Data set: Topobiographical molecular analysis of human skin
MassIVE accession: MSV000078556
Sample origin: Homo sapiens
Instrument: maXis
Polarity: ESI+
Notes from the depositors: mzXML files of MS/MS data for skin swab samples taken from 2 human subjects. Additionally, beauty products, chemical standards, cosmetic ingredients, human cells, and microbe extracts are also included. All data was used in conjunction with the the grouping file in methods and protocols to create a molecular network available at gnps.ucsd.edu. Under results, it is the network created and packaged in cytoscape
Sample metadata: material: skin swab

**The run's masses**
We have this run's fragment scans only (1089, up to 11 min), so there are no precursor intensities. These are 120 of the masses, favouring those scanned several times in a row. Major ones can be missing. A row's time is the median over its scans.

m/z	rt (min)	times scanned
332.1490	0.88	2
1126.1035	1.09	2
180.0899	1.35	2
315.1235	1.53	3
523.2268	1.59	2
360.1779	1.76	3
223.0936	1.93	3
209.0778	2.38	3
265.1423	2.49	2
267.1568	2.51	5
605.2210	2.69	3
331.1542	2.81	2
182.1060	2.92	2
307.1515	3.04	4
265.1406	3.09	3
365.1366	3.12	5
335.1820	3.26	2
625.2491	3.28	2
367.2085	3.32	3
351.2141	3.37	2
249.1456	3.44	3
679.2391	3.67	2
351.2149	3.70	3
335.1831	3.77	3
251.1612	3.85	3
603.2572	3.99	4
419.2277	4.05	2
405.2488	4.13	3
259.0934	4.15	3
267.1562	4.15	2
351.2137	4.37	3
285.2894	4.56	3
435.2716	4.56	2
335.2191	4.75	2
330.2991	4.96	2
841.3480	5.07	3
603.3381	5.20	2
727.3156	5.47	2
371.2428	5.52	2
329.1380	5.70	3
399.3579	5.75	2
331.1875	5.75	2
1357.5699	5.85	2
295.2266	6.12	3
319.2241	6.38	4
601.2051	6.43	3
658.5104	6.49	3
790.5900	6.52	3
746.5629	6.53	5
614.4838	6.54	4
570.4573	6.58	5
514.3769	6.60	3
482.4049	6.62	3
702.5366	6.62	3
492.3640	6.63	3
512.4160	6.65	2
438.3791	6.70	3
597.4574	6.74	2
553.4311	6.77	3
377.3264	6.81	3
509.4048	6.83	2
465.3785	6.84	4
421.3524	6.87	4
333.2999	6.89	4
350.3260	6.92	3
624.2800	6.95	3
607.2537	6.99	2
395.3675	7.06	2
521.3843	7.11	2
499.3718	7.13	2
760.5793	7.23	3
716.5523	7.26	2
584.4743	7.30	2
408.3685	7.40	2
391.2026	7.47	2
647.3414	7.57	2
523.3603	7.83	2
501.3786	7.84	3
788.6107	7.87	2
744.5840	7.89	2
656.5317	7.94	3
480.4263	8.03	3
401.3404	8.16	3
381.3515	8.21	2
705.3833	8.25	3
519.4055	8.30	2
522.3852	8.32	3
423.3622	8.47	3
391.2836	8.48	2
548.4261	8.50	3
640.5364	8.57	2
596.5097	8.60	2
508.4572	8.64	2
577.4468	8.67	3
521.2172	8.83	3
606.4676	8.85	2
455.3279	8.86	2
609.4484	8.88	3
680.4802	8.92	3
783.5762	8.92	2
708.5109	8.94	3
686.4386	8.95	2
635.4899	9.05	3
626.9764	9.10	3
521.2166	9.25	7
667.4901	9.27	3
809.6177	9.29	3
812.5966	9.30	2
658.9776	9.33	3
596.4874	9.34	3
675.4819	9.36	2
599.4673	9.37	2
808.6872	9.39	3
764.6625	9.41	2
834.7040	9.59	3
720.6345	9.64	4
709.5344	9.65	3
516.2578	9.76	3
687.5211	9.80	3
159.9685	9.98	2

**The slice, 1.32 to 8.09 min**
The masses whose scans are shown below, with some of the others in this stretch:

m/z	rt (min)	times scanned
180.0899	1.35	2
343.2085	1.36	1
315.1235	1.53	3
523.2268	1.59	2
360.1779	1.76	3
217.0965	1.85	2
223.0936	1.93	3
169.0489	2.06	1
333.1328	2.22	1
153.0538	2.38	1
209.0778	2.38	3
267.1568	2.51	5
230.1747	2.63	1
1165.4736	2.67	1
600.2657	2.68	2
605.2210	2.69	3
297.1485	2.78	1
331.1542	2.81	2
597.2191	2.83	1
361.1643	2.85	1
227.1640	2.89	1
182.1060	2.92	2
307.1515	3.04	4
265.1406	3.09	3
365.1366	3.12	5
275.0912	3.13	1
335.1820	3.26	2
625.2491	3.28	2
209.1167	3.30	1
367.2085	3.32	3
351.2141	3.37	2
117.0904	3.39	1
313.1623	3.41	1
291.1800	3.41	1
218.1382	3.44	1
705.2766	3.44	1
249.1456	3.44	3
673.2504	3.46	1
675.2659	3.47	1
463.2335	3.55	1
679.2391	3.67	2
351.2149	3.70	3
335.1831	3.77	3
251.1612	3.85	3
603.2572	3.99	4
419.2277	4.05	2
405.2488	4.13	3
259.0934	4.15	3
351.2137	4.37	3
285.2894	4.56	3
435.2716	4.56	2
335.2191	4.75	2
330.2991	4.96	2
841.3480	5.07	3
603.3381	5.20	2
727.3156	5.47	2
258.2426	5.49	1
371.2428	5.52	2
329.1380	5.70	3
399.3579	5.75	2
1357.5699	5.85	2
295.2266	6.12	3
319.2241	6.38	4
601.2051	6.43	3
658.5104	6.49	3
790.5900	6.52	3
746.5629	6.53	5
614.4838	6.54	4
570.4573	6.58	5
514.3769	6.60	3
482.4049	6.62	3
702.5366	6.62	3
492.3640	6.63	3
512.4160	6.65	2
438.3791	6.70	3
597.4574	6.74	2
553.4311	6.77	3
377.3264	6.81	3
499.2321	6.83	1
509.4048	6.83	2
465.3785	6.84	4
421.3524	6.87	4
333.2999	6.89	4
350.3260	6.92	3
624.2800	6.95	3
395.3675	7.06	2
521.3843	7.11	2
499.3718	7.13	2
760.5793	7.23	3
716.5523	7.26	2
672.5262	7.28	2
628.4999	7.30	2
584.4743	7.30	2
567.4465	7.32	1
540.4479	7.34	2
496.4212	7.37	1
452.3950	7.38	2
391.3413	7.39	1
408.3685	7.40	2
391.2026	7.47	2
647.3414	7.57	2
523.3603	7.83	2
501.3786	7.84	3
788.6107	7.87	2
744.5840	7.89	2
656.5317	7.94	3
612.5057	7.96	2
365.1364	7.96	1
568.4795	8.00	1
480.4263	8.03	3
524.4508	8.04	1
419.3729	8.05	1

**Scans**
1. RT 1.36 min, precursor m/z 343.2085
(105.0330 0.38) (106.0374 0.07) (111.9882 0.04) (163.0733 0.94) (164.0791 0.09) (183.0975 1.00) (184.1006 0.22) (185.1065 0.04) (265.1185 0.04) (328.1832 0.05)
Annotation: Composition C16H32NaO6+; not identified further. Estimated probability 0.97.
Fragment ions: 183.0975 C8H16NaO3+ (loss of C8H16O3) | 105.0330 C7H5O+

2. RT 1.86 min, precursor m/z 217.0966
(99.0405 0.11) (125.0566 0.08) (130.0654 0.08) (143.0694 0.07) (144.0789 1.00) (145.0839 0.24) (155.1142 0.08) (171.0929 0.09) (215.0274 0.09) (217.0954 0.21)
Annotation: Composition C12H13N2O2+; not identified further. Estimated probability 0.97.
Fragment ions: 217.0954 precursor | 144.0789 C10H10N+ (loss of C2H3NO2) | 130.0654 C9H8N+ (loss of C3H5NO2)

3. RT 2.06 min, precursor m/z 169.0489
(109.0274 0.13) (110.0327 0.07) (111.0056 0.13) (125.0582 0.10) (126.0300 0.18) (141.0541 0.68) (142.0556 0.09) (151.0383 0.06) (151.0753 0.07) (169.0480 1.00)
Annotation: Composition C8H9O4+; not identified further. Estimated probability 0.99.
Fragment ions: 169.0480 precursor | 151.0383 C8H7O3+ (loss of H2O) | 141.0541 C7H9O3+ (loss of CO) | 125.0582 C7H9O2+ (loss of CO2) | 111.0056 C5H3O3+ (loss of C3H6O) | 109.0274 C6H5O2+ (loss of C2H4O2)

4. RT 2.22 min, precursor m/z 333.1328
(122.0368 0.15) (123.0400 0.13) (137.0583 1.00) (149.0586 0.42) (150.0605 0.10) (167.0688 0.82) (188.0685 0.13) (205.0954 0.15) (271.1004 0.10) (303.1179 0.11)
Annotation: Composition C18H21O6+; not identified further. Estimated probability 1.00.
Fragment ions: 303.1179 C17H19O5+ (loss of CH2O) | 167.0688 C9H11O3+ (loss of C9H10O3) | 149.0586 C9H9O2+ (loss of C9H12O4) | 137.0583 C8H9O2+ (loss of C10H12O4)

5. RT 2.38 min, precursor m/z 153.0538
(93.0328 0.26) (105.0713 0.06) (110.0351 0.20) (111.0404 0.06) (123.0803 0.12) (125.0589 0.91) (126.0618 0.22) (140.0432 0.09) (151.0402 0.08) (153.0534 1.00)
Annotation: Composition C8H9O3+; not identified further. Estimated probability 0.99.
Candidates for C8H8O3 [M+H]+, with the chance of each: Vanillin, COc1cc(C=O)ccc1O 0.07 | 2-oxo-8-oxabicyclo[3.2.1]oct-3-ene-6-carbaldehyde, O=CC1CC2OC1C=CC2=O 0.04 | none of these 0.89
Fragment ions: 153.0534 precursor | 125.0589 C7H9O2+ (loss of CO) | 93.0328 C6H5O+ (loss of C2H4O2)

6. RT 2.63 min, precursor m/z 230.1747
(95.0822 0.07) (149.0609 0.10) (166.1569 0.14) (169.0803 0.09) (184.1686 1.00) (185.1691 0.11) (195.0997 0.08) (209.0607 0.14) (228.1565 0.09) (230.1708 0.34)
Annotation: Composition C12H24NO3+; not identified further. Estimated probability 0.93.
Fragment ions: 184.1686 C11H22NO+ (loss of CH2O2) | 166.1569 C11H20N+ (loss of CH2O2 + H2O)

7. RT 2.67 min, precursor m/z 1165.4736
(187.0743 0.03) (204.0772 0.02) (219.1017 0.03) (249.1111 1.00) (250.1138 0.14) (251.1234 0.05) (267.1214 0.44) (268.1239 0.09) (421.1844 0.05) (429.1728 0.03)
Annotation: Composition C56H77O26+; not identified further. Estimated probability 1.00. Class: Lignan glycosides.
Fragment ions: 267.1214 C14H19O5+ | 251.1234 C14H19O4+ | 249.1111 C14H17O4+

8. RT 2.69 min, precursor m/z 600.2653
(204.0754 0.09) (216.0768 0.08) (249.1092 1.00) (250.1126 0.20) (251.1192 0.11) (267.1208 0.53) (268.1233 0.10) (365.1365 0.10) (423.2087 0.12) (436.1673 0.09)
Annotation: Likely Lyoniresinol 9'-glucoside, COc1cc(C2c3c(cc(OC)c(O)c3OC)CC(CO)C2COC2OC(CO)C(O)C(O)C2O)cc(OC)c1O or a close isomer (C28H38O13, [M+NH4]+). Estimated probability 0.90. Class: Lignan glycosides.
Candidates for C28H38O13 [M+NH4]+, with the chance of each: Lyoniresinol 9'-glucoside, COc1cc(C2c3c(cc(OC)c(O)c3OC)CC(CO)C2COC2OC(CO)C(O)C(O)C2O)cc(OC)c1O 0.34 | Lyoniresinol 9-glucoside, COc1cc(C2c3c(cc(OC)c(O)c3OC)CC(COC3OC(CO)C(O)C(O)C3O)C2CO)cc(OC)c1O 0.07 | COc1cc(C2c3c(cc(OC)c(OC)c3O)CC(COC3OC(CO)C(O)C(O)C3O)C2CO)cc(O)c1OC 0.07 | COc1cc(C2c3cc(OC)c(OC4OC(CO)C(O)C(O)C4O)c(OC)c3CC(CO)C2CO)cc(OC)c1O 0.03 | none of these 0.49
Fragment ions: 267.1208 C14H19O5+ | 249.1092 C14H17O4+

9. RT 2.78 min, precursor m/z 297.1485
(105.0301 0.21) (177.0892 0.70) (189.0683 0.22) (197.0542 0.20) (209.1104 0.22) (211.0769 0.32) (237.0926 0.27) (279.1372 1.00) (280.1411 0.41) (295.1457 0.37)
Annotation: Composition C19H21O3+; not identified further. Estimated probability 0.94.
Candidates for C19H20O3 [M+H]+, with the chance of each: Cryptotanshinone, CC1COC2=C1C(=O)C(=O)c1c2ccc2c1CCCC2(C)C 0.10 | none of these 0.90
Fragment ions: 279.1372 C19H19O2+ (loss of H2O) | 177.0892 C11H13O2+ (loss of C8H8O)

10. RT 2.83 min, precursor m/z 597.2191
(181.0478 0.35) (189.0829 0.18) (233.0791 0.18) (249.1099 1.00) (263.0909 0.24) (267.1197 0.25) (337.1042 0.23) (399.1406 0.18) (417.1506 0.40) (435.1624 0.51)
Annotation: Likely formula C28H36O14 ([M+H]+, ion C28H37O14+). Estimated probability 0.93.
Fragment ions: 435.1624 C22H27O9+ (loss of C6H10O5) | 417.1506 C22H25O8+ (loss of C6H12O6) | 399.1406 C22H23O7+ (loss of C6H14O7) | 267.1197 C14H19O5+ | 263.0909 C14H15O5+ | 249.1099 C14H17O4+ | 233.0791 C13H13O4+ | 181.0478 C9H9O4+

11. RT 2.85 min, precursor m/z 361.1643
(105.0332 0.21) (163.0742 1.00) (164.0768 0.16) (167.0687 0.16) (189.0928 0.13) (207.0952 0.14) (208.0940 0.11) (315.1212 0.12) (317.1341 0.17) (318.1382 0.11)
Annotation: Composition C20H25O6+; not identified further. Estimated probability 0.95.
Fragment ions: 317.1341 C18H21O5+ (loss of C2H4O) | 315.1212 C18H19O5+ (loss of C2H6O) | 167.0687 C9H11O3+ (loss of C11H14O3) | 163.0742 C10H11O2+ (loss of C10H14O4) | 105.0332 C7H5O+

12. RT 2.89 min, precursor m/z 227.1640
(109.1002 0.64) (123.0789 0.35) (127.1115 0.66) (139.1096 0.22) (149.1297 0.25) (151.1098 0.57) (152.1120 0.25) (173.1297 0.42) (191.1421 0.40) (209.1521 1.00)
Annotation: Likely formula C13H22O3 ([M+H]+, ion C13H23O3+). Estimated probability 0.93.
Fragment ions: 209.1521 C13H21O2+ (loss of H2O) | 191.1421 C13H19O+ (loss of 2 H2O) | 173.1297 C13H17+ (loss of 3 H2O) | 151.1098 C10H15O+ (loss of C3H8O2) | 149.1297 C11H17+ (loss of C2H6O3) | 139.1096 C9H15O+ (loss of C4H8O2) | 127.1115 C8H15O+ (loss of C5H8O2) | 123.0789 C8H11O+ (loss of C5H12O2) | 109.1002 C8H13+ (loss of C5H10O3)

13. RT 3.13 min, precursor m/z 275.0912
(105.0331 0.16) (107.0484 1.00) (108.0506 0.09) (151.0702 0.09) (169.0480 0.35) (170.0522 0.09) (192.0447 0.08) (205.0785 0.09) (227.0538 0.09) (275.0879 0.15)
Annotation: Composition C15H15O5+; not identified further. Estimated probability 0.99.
Candidates for C15H14O5 [M+H]+, with the chance of each: phloretin, O=C(CCc1ccc(O)cc1)c1c(O)cc(O)cc1O 0.25 | none of these 0.75
Fragment ions: 275.0879 precursor | 169.0480 C8H9O4+ (loss of C7H6O) | 107.0484 C7H7O+ (loss of C8H8O4) | 105.0331 C7H5O+ (loss of C8H10O4)

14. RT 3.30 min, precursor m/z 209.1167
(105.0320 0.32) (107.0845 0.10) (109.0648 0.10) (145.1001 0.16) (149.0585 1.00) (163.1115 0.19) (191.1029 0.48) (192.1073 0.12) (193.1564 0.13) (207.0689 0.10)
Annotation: Composition C12H17O3+; not identified further. Estimated probability 0.98.
Fragment ions: 163.1115 C11H15O+ (loss of CH2O2) | 149.0585 C9H9O2+ (loss of C3H8O) | 145.1001 C11H13+ (loss of CH2O2 + H2O) | 109.0648 C7H9O+ (loss of C5H8O2) | 107.0845 C8H11+ (loss of C4H6O3) | 105.0320 C7H5O+ (loss of C5H12O2)

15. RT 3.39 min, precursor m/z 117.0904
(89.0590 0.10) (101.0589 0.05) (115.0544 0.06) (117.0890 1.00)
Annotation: Likely formula C6H12O2 ([M+H]+, ion C6H13O2+). Estimated probability 0.99.
Candidates for C6H12O2 [M+H]+, with the chance of each: 2-Methylvaleric Acid, CCCC(C)C(=O)O 0.16 | Ethyl isobutyrate, CCOC(=O)C(C)C 0.09 | Butyl acetate, CCCCOC(C)=O 0.08 | Pentyl formate, CCCCCOC=O 0.06 | 4-Methylvaleric acid, CC(C)CCC(=O)O 0.06 | none of these 0.55
Fragment ions: 117.0890 precursor | 101.0589 C5H9O2+ (loss of CH4) | 89.0590 C4H9O2+ (loss of C2H4)

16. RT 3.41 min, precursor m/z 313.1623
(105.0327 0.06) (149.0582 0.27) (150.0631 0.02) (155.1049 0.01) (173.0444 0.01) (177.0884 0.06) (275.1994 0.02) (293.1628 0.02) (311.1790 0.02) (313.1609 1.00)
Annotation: Likely formula C14H26O6 ([M+Na]+, ion C14H26NaO6+). Estimated probability 0.91. Class: Fatty Acyls. Another ion of the same compound would help confirm this.
Fragment ions: 313.1609 precursor | 173.0444 C7H9O5+ | 105.0327 C7H5O+

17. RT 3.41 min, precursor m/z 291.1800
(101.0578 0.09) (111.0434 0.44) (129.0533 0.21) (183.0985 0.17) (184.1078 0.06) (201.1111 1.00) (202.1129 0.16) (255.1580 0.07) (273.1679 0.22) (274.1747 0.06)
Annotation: Elutes with scan 16, and together they fit one molecule, C14H26O6, as [M+Na]+ there and [M+H]+ here. The ion is then C14H27O6+.
Candidates for C14H26O6 [M+H]+, with the chance of each: bis(2-hydroxybutyl) hexanedioate, CCC(O)COC(=O)CCCCC(=O)OCC(O)CC 0.09 | bis(3-hydroxybutyl) hexanedioate, CC(O)CCOC(=O)CCCCC(=O)OCCC(C)O 0.08 | bis(3-hydroxy-2-methylpropyl) hexanedioate, CC(CO)COC(=O)CCCCC(=O)OCC(C)CO 0.03 | none of these 0.80
Fragment ions: 273.1679 C14H25O5+ (loss of H2O) | 255.1580 C14H23O4+ (loss of 2 H2O) | 201.1111 C10H17O4+ (loss of C4H10O2) | 129.0533 C6H9O3+ (loss of C8H18O3) | 111.0434 C6H7O2+ | 101.0578 C5H9O2+ (loss of C9H18O4)

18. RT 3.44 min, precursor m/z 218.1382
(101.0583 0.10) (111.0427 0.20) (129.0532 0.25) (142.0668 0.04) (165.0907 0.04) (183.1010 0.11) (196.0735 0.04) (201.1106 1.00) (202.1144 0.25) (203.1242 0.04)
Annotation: Likely formula C10H16O4 ([M+NH4]+, ion C10H20NO4+). Estimated probability 0.94.
Candidates for C10H16O4 [M+NH4]+, with the chance of each: 1,6-dioxacyclododecane-7,12-dione, O=C1CCCCC(=O)OCCCCO1 0.16 | 2,2-dimethyl-1,4-dioxecane-5,10-dione, CC1(C)COC(=O)CCCCC(=O)O1 0.14 | 2,3-dimethyl-1,4-dioxecane-5,10-dione, CC1OC(=O)CCCCC(=O)OC1C 0.11 | none of these 0.59
Fragment ions: 201.1106 C10H17O4+ (loss of NH3) | 183.1010 C10H15O3+ (loss of H2O + NH3) | 165.0907 C10H13O2+ (loss of 2 H2O + NH3) | 129.0532 C6H9O3+ (loss of C4H11NO) | 111.0427 C6H7O2+ | 101.0583 C5H9O2+ (loss of C5H11NO2)

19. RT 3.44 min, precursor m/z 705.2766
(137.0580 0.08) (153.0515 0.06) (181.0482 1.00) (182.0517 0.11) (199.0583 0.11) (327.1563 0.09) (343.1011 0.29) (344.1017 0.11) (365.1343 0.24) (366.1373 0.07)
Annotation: Likely formula C35H44O15 ([M+H]+, ion C35H45O15+). Estimated probability 0.93.
Candidates for C35H44O15 [M+H]+, with the chance of each: COc1cc(CC(CO)C(CO)Cc2ccc(OC3OC(COC(=O)c4cc(OC)c(O)c(OC)c4)C(O)C(O)C3O)c(OC)c2)ccc1O (in silico) 0.16 | none of these 0.84
Fragment ions: 343.1011 C15H19O9+ | 327.1563 C20H23O4+ | 199.0583 C9H11O5+ | 181.0482 C9H9O4+ | 137.0580 C8H9O2+

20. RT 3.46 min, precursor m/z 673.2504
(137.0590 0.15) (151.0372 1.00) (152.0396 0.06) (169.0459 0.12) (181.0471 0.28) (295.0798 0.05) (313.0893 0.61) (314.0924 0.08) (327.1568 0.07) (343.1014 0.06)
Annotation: Likely formula C34H40O14 ([M+H]+, ion C34H41O14+). Estimated probability 0.94.
Candidates for C34H40O14 [M+H]+, with the chance of each: COc1cc(OC2OC(COC(=O)c3ccc(O)c(OC)c3)C(O)C(O)C2O)cc(C2Oc3c(OC)cc(CCCO)cc3C2CO)c1 0.05 | Saccharumoside A, COc1cc(C(=O)OCC2OC(Oc3ccc(C4Oc5c(OC)cc(CCCO)cc5C4CO)cc3OC)C(O)C(O)C2O)ccc1O 0.05 | none of these 0.90
Fragment ions: 343.1014 C15H19O9+ | 327.1568 C20H23O4+ | 313.0893 C14H17O8+ | 295.0798 C14H15O7+ | 181.0471 C9H9O4+ | 151.0372 C8H7O3+ | 137.0590 C8H9O2+

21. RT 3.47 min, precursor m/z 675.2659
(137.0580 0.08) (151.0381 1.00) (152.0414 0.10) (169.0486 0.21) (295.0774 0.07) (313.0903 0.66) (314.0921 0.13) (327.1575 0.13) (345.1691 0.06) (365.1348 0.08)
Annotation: Likely formula C34H42O14 ([M+H]+, ion C34H43O14+). Estimated probability 0.97. Class: Lignan glycosides.
Candidates for C34H42O14 [M+H]+, with the chance of each: COc1cc(CC(CO)C(CO)Cc2ccc(OC3OC(COC(=O)c4ccc(O)c(OC)c4)C(O)C(O)C3O)c(OC)c2)ccc1O 0.44 | none of these 0.56
Fragment ions: 345.1691 C20H25O5+ | 327.1575 C20H23O4+ | 313.0903 C14H17O8+ | 295.0774 C14H15O7+ | 169.0486 C8H9O4+ | 151.0381 C8H7O3+ | 137.0580 C8H9O2+

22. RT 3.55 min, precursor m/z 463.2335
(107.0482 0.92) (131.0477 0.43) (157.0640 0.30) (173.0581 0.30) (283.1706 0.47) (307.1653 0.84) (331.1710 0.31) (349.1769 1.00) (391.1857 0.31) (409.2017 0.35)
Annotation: Likely formula C25H34O8 ([M+H]+, ion C25H35O8+). Estimated probability 0.96.
Candidates for C25H34O8 [M+H]+, with the chance of each: OCC1OC(OC(CCCCc2ccc(O)cc2)CCc2ccc(O)cc2)C(O)C(O)C1O 0.10 | none of these 0.90
Fragment ions: 409.2017 C25H29O5+ (loss of 3 H2O) | 391.1857 C25H27O4+ | 349.1769 C23H25O3+ | 283.1706 C19H23O2+ (loss of C6H12O6) | 173.0581 C11H9O2+ | 157.0640 C11H9O+ | 131.0477 C9H7O+ | 107.0482 C7H7O+

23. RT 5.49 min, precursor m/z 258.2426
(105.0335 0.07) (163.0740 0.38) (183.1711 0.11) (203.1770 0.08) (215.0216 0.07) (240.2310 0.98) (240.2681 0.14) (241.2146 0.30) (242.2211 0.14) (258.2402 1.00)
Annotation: Composition C15H32NO2+; not identified further. Estimated probability 0.99.
Fragment ions: 258.2402 precursor | 241.2146 C15H29O2+ (loss of NH3) | 240.2310 C15H30NO+ (loss of H2O) | 183.1711 C12H23O+ (loss of C3H9NO)

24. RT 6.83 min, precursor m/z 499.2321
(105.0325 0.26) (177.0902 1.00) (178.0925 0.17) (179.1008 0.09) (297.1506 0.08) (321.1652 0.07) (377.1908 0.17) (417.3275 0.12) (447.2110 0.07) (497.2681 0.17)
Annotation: Composition C28H35O8+; not identified further. Another ion of the same compound would help confirm this. Estimated probability 0.92.
Fragment ions: 377.1908 C21H29O6+ (loss of C7H6O2) | 297.1506 C12H25O8+ | 177.0902 C11H13O2+ | 105.0325 C7H5O+

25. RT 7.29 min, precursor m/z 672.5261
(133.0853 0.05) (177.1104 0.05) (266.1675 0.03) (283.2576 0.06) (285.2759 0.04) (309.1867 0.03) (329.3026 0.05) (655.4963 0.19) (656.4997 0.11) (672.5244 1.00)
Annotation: Likely formula C34H70O11 ([M+NH4]+, ion C34H74NO11+). A better scan would help confirm this. Estimated probability 0.91.
Candidates for C34H70O11 [M+NH4]+, with the chance of each: CCCCCCCCCCCCCCOCCOCCOCCOCCOCCOCCOCCOCCOCCOCCO 0.48 | none of these 0.52
Fragment ions: 672.5244 precursor | 655.4963 C34H71O11+ (loss of NH3) | 329.3026 C20H41O3+ | 285.2759 C18H37O2+ | 177.1104 C8H17O4+ | 133.0853 C6H13O3+

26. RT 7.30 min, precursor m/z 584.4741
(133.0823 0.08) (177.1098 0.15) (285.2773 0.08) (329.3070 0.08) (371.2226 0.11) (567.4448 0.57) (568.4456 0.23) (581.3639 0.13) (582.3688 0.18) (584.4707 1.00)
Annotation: Tentatively CCCCCCCCCCCCCCOCCOCCOCCOCCOCCOCCOCCOCCO or a related isomer (C30H62O9, [M+NH4]+). Estimated probability 0.63. Class: Organooxygen compounds. A better scan would help confirm this.
Fragment ions: 584.4707 precursor | 567.4448 C30H63O9+ (loss of NH3) | 371.2226 C16H35O9+ | 285.2773 C18H37O2+ | 177.1098 C8H17O4+

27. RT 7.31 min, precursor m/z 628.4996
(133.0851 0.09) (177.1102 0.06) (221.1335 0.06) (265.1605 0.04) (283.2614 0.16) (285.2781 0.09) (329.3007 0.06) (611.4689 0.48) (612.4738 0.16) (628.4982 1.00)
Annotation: Ion formula probably C32H70NO10+. A better scan would help confirm this. Estimated probability 0.79.
Candidates for C32H66O10 [M+NH4]+, with the chance of each: CCCCCCCCCCCCCCOCCOCCOCCOCCOCCOCCOCCOCCOCCO 0.38 | none of these 0.62
Fragment ions: 628.4982 precursor | 611.4689 C32H67O10+ (loss of NH3) | 329.3007 C20H41O3+ | 285.2781 C18H37O2+ | 283.2614 C18H35O2+ | 265.1605 C12H25O6+ | 221.1335 C17H17+ | 177.1102 C8H17O4+ | 133.0851 C6H13O3+

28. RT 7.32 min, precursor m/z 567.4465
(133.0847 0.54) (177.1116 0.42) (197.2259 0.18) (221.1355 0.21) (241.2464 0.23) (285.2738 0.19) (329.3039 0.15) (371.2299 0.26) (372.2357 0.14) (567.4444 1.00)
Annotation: Elutes with scan 26, and together they fit one molecule, C30H62O9, as [M+NH4]+ there and [M+H]+ here. The ion is then C30H63O9+.
Candidates for C30H62O9 [M+H]+, with the chance of each: CCCCCCCCCCCCCCOCCOCCOCCOCCOCCOCCOCCOCCO 0.44 | CC(C)(C)OCCCCCCCCCCCCOCCOCCOCCOCCOCCOCCOCCO 0.05 | none of these 0.51
Fragment ions: 567.4444 precursor | 371.2299 C16H35O9+ (loss of C14H28) | 329.3039 C20H41O3+ | 285.2738 C18H37O2+ | 221.1355 C10H21O5+ | 197.2259 C14H29+ | 177.1116 C8H17O4+ | 133.0847 C6H13O3+

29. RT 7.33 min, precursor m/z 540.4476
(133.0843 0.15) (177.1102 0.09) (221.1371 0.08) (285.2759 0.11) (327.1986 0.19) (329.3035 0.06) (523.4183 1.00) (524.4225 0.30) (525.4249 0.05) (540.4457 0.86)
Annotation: Tentatively CCCCCCCCCCCCCCOCCOCCOCCOCCOCCOCCOCCO or a related isomer (C28H58O8, [M+NH4]+). Estimated probability 0.65.
Fragment ions: 540.4457 precursor | 523.4183 C28H59O8+ (loss of NH3) | 327.1986 C14H31O8+ | 285.2759 C18H37O2+

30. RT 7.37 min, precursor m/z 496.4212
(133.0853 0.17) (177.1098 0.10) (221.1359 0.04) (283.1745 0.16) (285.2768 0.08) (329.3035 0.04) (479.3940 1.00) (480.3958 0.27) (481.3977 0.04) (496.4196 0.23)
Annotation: Tentatively 3,6,9,12,15,18-Hexaoxadotriacontan-1-ol, CCCCCCCCCCCCCCOCCOCCOCCOCCOCCOCCO or a related isomer (C26H54O7, [M+NH4]+). Estimated probability 0.66. Class: Organooxygen compounds.
Fragment ions: 496.4196 precursor | 479.3940 C26H55O7+ (loss of NH3) | 283.1745 C12H27O7+

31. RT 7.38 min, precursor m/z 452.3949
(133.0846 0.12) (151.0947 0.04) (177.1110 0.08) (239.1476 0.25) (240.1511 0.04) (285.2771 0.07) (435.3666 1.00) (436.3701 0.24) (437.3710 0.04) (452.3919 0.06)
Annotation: Tentatively CCCCCCCCCCCCCCOCCOCCOCCOCCOCCO or a related isomer (C24H50O6, [M+NH4]+). Estimated probability 0.65. Class: Organooxygen compounds.
Fragment ions: 452.3919 precursor | 435.3666 C24H51O6+ (loss of NH3) | 239.1476 C10H23O6+

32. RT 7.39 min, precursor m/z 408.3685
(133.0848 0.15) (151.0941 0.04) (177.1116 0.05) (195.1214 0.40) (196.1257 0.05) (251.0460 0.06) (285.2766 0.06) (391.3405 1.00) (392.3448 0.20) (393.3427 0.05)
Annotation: Tentatively 2-[2-[2-(2-tetradecoxyethoxy)ethoxy]ethoxy]ethanol, CCCCCCCCCCCCCCOCCOCCOCCOCCO or a related isomer (C22H46O5, [M+NH4]+). Estimated probability 0.59. Class: Organooxygen compounds.
Fragment ions: 391.3405 C22H47O5+ (loss of NH3) | 195.1214 C8H19O5+ | 151.0941 C6H15O4+

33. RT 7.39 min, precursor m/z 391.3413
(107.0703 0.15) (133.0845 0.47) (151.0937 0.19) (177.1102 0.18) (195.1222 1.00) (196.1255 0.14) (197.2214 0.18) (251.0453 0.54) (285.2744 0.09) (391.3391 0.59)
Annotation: Appears at about the same time as scan 32, and together they fit one molecule, C22H46O5, as [M+NH4]+ there and [M+H]+ here. The ion is then C22H47O5+.
Candidates for C22H46O5 [M+H]+, with the chance of each: 2-[2-[2-(2-tetradecoxyethoxy)ethoxy]ethoxy]ethanol, CCCCCCCCCCCCCCOCCOCCOCCOCCO 0.38 | 2-[2-[2-(2-tetradecan-6-yloxyethoxy)ethoxy]ethoxy]ethanol, CCCCCCCCC(CCCCC)OCCOCCOCCOCCO 0.09 | 2-[2-[2-(2-tetradecan-7-yloxyethoxy)ethoxy]ethoxy]ethanol, CCCCCCCC(CCCCCC)OCCOCCOCCOCCO 0.06 | none of these 0.47
Fragment ions: 391.3391 precursor | 285.2744 C18H37O2+ (loss of C4H10O3) | 195.1222 C8H19O5+ (loss of C14H28) | 107.0703 C4H11O3+

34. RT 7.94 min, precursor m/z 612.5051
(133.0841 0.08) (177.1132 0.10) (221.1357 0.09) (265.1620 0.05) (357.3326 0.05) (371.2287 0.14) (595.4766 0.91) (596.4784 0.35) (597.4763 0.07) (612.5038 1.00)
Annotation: Ion formula probably C32H70NO9+. Another ion of the same compound would help confirm this. Estimated probability 0.89.
Fragment ions: 612.5038 precursor | 595.4766 C32H67O9+ (loss of NH3) | 371.2287 C16H35O9+ | 265.1620 C12H25O6+

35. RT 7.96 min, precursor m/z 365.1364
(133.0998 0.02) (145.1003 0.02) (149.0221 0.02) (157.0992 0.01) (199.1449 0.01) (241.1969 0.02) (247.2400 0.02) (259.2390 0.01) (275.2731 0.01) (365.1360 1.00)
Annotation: Composition C20H22NaO5+; not identified further. Another ion of the same compound would help confirm this.

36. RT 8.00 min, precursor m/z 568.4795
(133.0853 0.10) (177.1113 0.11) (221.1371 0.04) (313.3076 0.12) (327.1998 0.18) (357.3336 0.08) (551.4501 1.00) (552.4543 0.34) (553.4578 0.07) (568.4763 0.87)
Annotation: Tentatively CCCCCCCCCCCCCCCCOCCOCCOCCOCCOCCOCCOCCO or a related isomer (C30H62O8, [M+NH4]+). Estimated probability 0.52.
Fragment ions: 568.4763 precursor | 551.4501 C30H63O8+ (loss of NH3) | 327.1998 C14H31O8+

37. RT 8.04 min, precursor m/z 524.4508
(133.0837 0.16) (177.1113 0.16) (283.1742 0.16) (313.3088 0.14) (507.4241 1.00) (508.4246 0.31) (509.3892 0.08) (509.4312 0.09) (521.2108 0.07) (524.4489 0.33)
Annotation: Likely formula C28H58O7 ([M+NH4]+, ion C28H62NO7+). Estimated probability 0.88. Class: Organooxygen compounds. A better scan would help confirm this.
Candidates for C28H58O7 [M+NH4]+, with the chance of each: CCCCCCCCCCCCCCCCOCCOCCOCCOCCOCCOCCO 0.42 | none of these 0.58
Fragment ions: 524.4489 precursor | 507.4241 C28H59O7+ (loss of NH3) | 283.1742 C12H27O7+

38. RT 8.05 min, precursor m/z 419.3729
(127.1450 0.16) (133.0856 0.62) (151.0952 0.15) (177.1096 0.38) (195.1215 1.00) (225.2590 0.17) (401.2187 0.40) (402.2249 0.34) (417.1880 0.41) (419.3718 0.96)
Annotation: Likely formula C24H50O5 ([M+H]+, ion C24H51O5+). Estimated probability 0.83.
Candidates for C24H50O5 [M+H]+, with the chance of each: 2-[2-[2-(2-hexadecoxyethoxy)ethoxy]ethoxy]ethanol, CCCCCCCCCCCCCCCCOCCOCCOCCOCCO 0.38 | 2-[2-[2-(2-hexadecan-5-yloxyethoxy)ethoxy]ethoxy]ethanol, CCCCCCCCCCCC(CCCC)OCCOCCOCCOCCO 0.06 | 2-[2-[2-(2-hexadecan-6-yloxyethoxy)ethoxy]ethoxy]ethanol, CCCCCCCCCCC(CCCCC)OCCOCCOCCOCCO 0.05 | CCCCCCC(CCC(CC)CCCC)OCCOCCOCCOCCO 0.04 | CCCCCCCCCCCCCC(C)(C)OCCOCCOCCOCCO 0.04 | none of these 0.43
Fragment ions: 419.3718 precursor | 225.2590 C16H33+ (loss of C8H18O5) | 195.1215 C8H19O5+ | 151.0952 C6H15O4+

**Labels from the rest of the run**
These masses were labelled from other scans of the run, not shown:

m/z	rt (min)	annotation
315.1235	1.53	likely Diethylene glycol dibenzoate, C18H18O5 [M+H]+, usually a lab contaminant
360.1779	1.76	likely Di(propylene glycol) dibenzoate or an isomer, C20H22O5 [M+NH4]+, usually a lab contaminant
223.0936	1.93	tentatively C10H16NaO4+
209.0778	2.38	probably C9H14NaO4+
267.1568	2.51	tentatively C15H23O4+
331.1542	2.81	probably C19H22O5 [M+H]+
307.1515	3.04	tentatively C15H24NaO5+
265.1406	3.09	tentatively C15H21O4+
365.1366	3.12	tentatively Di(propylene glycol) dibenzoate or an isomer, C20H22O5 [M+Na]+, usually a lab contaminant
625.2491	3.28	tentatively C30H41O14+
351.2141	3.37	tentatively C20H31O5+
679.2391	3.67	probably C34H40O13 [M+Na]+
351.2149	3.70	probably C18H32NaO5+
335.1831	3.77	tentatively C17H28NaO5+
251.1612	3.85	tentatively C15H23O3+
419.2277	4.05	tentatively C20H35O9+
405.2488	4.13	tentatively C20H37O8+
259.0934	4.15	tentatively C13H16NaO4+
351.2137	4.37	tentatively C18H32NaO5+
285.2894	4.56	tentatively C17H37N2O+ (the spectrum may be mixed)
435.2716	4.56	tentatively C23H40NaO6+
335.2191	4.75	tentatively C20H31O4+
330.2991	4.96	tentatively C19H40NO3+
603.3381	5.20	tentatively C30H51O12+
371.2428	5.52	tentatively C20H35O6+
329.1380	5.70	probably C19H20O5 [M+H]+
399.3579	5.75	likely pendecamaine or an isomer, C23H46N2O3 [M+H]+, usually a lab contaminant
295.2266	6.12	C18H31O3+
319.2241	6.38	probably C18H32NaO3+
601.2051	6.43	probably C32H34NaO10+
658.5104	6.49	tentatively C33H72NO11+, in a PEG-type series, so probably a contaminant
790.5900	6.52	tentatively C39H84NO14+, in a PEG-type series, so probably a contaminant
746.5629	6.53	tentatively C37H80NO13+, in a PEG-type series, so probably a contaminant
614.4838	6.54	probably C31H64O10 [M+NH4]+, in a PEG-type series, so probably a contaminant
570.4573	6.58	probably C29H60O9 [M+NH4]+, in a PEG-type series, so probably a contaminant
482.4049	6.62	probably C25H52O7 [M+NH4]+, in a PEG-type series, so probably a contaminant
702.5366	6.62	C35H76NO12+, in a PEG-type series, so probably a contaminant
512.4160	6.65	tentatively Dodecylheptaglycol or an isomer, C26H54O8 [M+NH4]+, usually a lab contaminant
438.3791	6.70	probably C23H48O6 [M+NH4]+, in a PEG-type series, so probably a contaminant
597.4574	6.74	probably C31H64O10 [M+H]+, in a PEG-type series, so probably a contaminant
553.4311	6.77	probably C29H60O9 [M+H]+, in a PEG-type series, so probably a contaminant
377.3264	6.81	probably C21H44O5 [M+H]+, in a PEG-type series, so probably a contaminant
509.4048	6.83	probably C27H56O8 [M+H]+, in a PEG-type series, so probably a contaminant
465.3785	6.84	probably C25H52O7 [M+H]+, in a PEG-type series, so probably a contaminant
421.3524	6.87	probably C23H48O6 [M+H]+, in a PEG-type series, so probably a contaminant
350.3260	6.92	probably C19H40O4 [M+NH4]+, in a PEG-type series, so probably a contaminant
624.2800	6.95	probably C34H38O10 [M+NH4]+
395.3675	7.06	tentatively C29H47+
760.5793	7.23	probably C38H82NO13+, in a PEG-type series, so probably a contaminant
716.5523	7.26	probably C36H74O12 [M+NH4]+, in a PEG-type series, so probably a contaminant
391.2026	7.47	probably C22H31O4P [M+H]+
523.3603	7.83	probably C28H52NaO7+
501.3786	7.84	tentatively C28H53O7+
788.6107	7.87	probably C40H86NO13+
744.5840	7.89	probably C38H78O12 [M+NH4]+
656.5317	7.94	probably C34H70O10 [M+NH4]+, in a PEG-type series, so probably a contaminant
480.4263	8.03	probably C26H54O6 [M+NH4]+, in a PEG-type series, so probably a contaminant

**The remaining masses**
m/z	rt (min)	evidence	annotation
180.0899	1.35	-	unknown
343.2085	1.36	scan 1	C16H32NaO6+
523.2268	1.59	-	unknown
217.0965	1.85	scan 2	C12H13N2O2+
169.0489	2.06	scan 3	C8H9O4+
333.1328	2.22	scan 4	C18H21O6+
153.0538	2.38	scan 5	C8H9O3+
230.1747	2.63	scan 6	C12H24NO3+
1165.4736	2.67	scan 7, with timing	probably [2M+H]+ of the molecule that gives 600.2657 (likely Lyoniresinol 9'-glucoside or an isomer)
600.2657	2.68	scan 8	likely Lyoniresinol 9'-glucoside or an isomer, C28H38O13 [M+NH4]+
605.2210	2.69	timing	probably [M+Na]+ of the molecule that gives 600.2657 (likely Lyoniresinol 9'-glucoside or an isomer)
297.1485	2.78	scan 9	C19H21O3+
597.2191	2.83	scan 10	probably C28H36O14 [M+H]+
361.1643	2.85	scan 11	C20H25O6+
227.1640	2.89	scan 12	probably C13H22O3 [M+H]+
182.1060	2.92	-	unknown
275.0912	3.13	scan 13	C15H15O5+
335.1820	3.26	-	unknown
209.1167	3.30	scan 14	C12H17O3+
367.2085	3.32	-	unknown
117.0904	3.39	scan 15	probably C6H12O2 [M+H]+
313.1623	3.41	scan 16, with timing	probably [M+Na]+ of the molecule that gives 291.1800 (C14H26O6)
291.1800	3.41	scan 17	probably C14H26O6 [M+H]+
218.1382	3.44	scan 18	probably C10H16O4 [M+NH4]+
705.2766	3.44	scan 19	probably C35H44O15 [M+H]+
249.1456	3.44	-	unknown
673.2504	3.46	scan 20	probably C34H40O14 [M+H]+
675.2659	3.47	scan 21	probably C34H42O14 [M+H]+
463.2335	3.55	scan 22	probably C25H34O8 [M+H]+
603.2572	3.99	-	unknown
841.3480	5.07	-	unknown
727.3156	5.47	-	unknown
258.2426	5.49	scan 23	C15H32NO2+
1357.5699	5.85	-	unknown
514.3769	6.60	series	likely an ethoxylated polymer, in a series with steps of C2H4O
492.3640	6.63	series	likely an ethoxylated polymer, in a series with steps of C2H4O
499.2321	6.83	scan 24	probably C28H35O8+
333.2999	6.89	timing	probably [M+H]+ of the molecule that gives 350.3260 (C19H40O4), in a PEG-type series, so probably a contaminant
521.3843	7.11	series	likely an ethoxylated polymer, in a series with steps of C2H4O
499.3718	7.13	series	likely an ethoxylated polymer, in a series with steps of C2H4O
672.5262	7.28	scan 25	probably C34H70O11 [M+NH4]+, in a PEG-type series, so probably a contaminant
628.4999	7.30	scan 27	tentatively C32H70NO10+, in a PEG-type series, so probably a contaminant
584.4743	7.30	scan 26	tentatively CCCCCCCCCCCCCCOCCOCCOCCOCCOCCOCCOCCOCCO or an isomer, C30H62O9 [M+NH4]+, usually a lab contaminant
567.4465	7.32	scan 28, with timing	probably [M+H]+ of the molecule that gives 584.4743 (tentatively CCCCCCCCCCCCCCOCCOCCOCCOCCOCCOCCOCCOCCO or an isomer), usually a lab contaminant
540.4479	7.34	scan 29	tentatively CCCCCCCCCCCCCCOCCOCCOCCOCCOCCOCCOCCO or an isomer, C28H58O8 [M+NH4]+, usually a lab contaminant
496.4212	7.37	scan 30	tentatively 3,6,9,12,15,18-Hexaoxadotriacontan-1-ol or an isomer, C26H54O7 [M+NH4]+, usually a lab contaminant
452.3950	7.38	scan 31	tentatively CCCCCCCCCCCCCCOCCOCCOCCOCCOCCO or an isomer, C24H50O6 [M+NH4]+, usually a lab contaminant
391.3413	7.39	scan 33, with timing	probably [M+H]+ of the molecule that gives 408.3685 (C22H46O5), usually a lab contaminant
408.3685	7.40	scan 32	tentatively 2-[2-[2-(2-tetradecoxyethoxy)ethoxy]ethoxy]ethanol or an isomer, C22H46O5 [M+NH4]+, usually a lab contaminant
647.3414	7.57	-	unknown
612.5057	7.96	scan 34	tentatively C32H70NO9+, in a PEG-type series, so probably a contaminant
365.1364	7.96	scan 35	probably C20H22NaO5+
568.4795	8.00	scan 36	tentatively CCCCCCCCCCCCCCCCOCCOCCOCCOCCOCCOCCOCCO or an isomer, C30H62O8 [M+NH4]+, usually a lab contaminant
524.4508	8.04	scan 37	probably C28H58O7 [M+NH4]+, in a PEG-type series, so probably a contaminant
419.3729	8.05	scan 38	probably C24H50O5 [M+H]+

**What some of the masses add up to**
- At 2.68 min, 3 masses probably come from one molecule, likely Lyoniresinol 9'-glucoside or an isomer (C28H38O13): 600.2657 [M+NH4]+, 605.2210 [M+Na]+ and 1165.4736 [2M+H]+.
- At 3.41 min, 2 masses probably come from one molecule, C14H26O6: 291.1800 [M+H]+ and 313.1623 [M+Na]+.
- At 6.92 min, 2 masses probably come from one molecule, C19H40O4, in a PEG-type series, so probably a contaminant: 350.3260 [M+NH4]+ and 333.2999 [M+H]+.
- At 7.30 min, 2 masses probably come from one molecule, tentatively CCCCCCCCCCCCCCOCCOCCOCCOCCOCCOCCOCCOCCO or an isomer (C30H62O9), usually a lab contaminant: 584.4743 [M+NH4]+ and 567.4465 [M+H]+.
- At 7.40 min, 2 masses probably come from one molecule, tentatively 2-[2-[2-(2-tetradecoxyethoxy)ethoxy]ethoxy]ethanol or an isomer (C22H46O5), usually a lab contaminant: 408.3685 [M+NH4]+ and 391.3413 [M+H]+.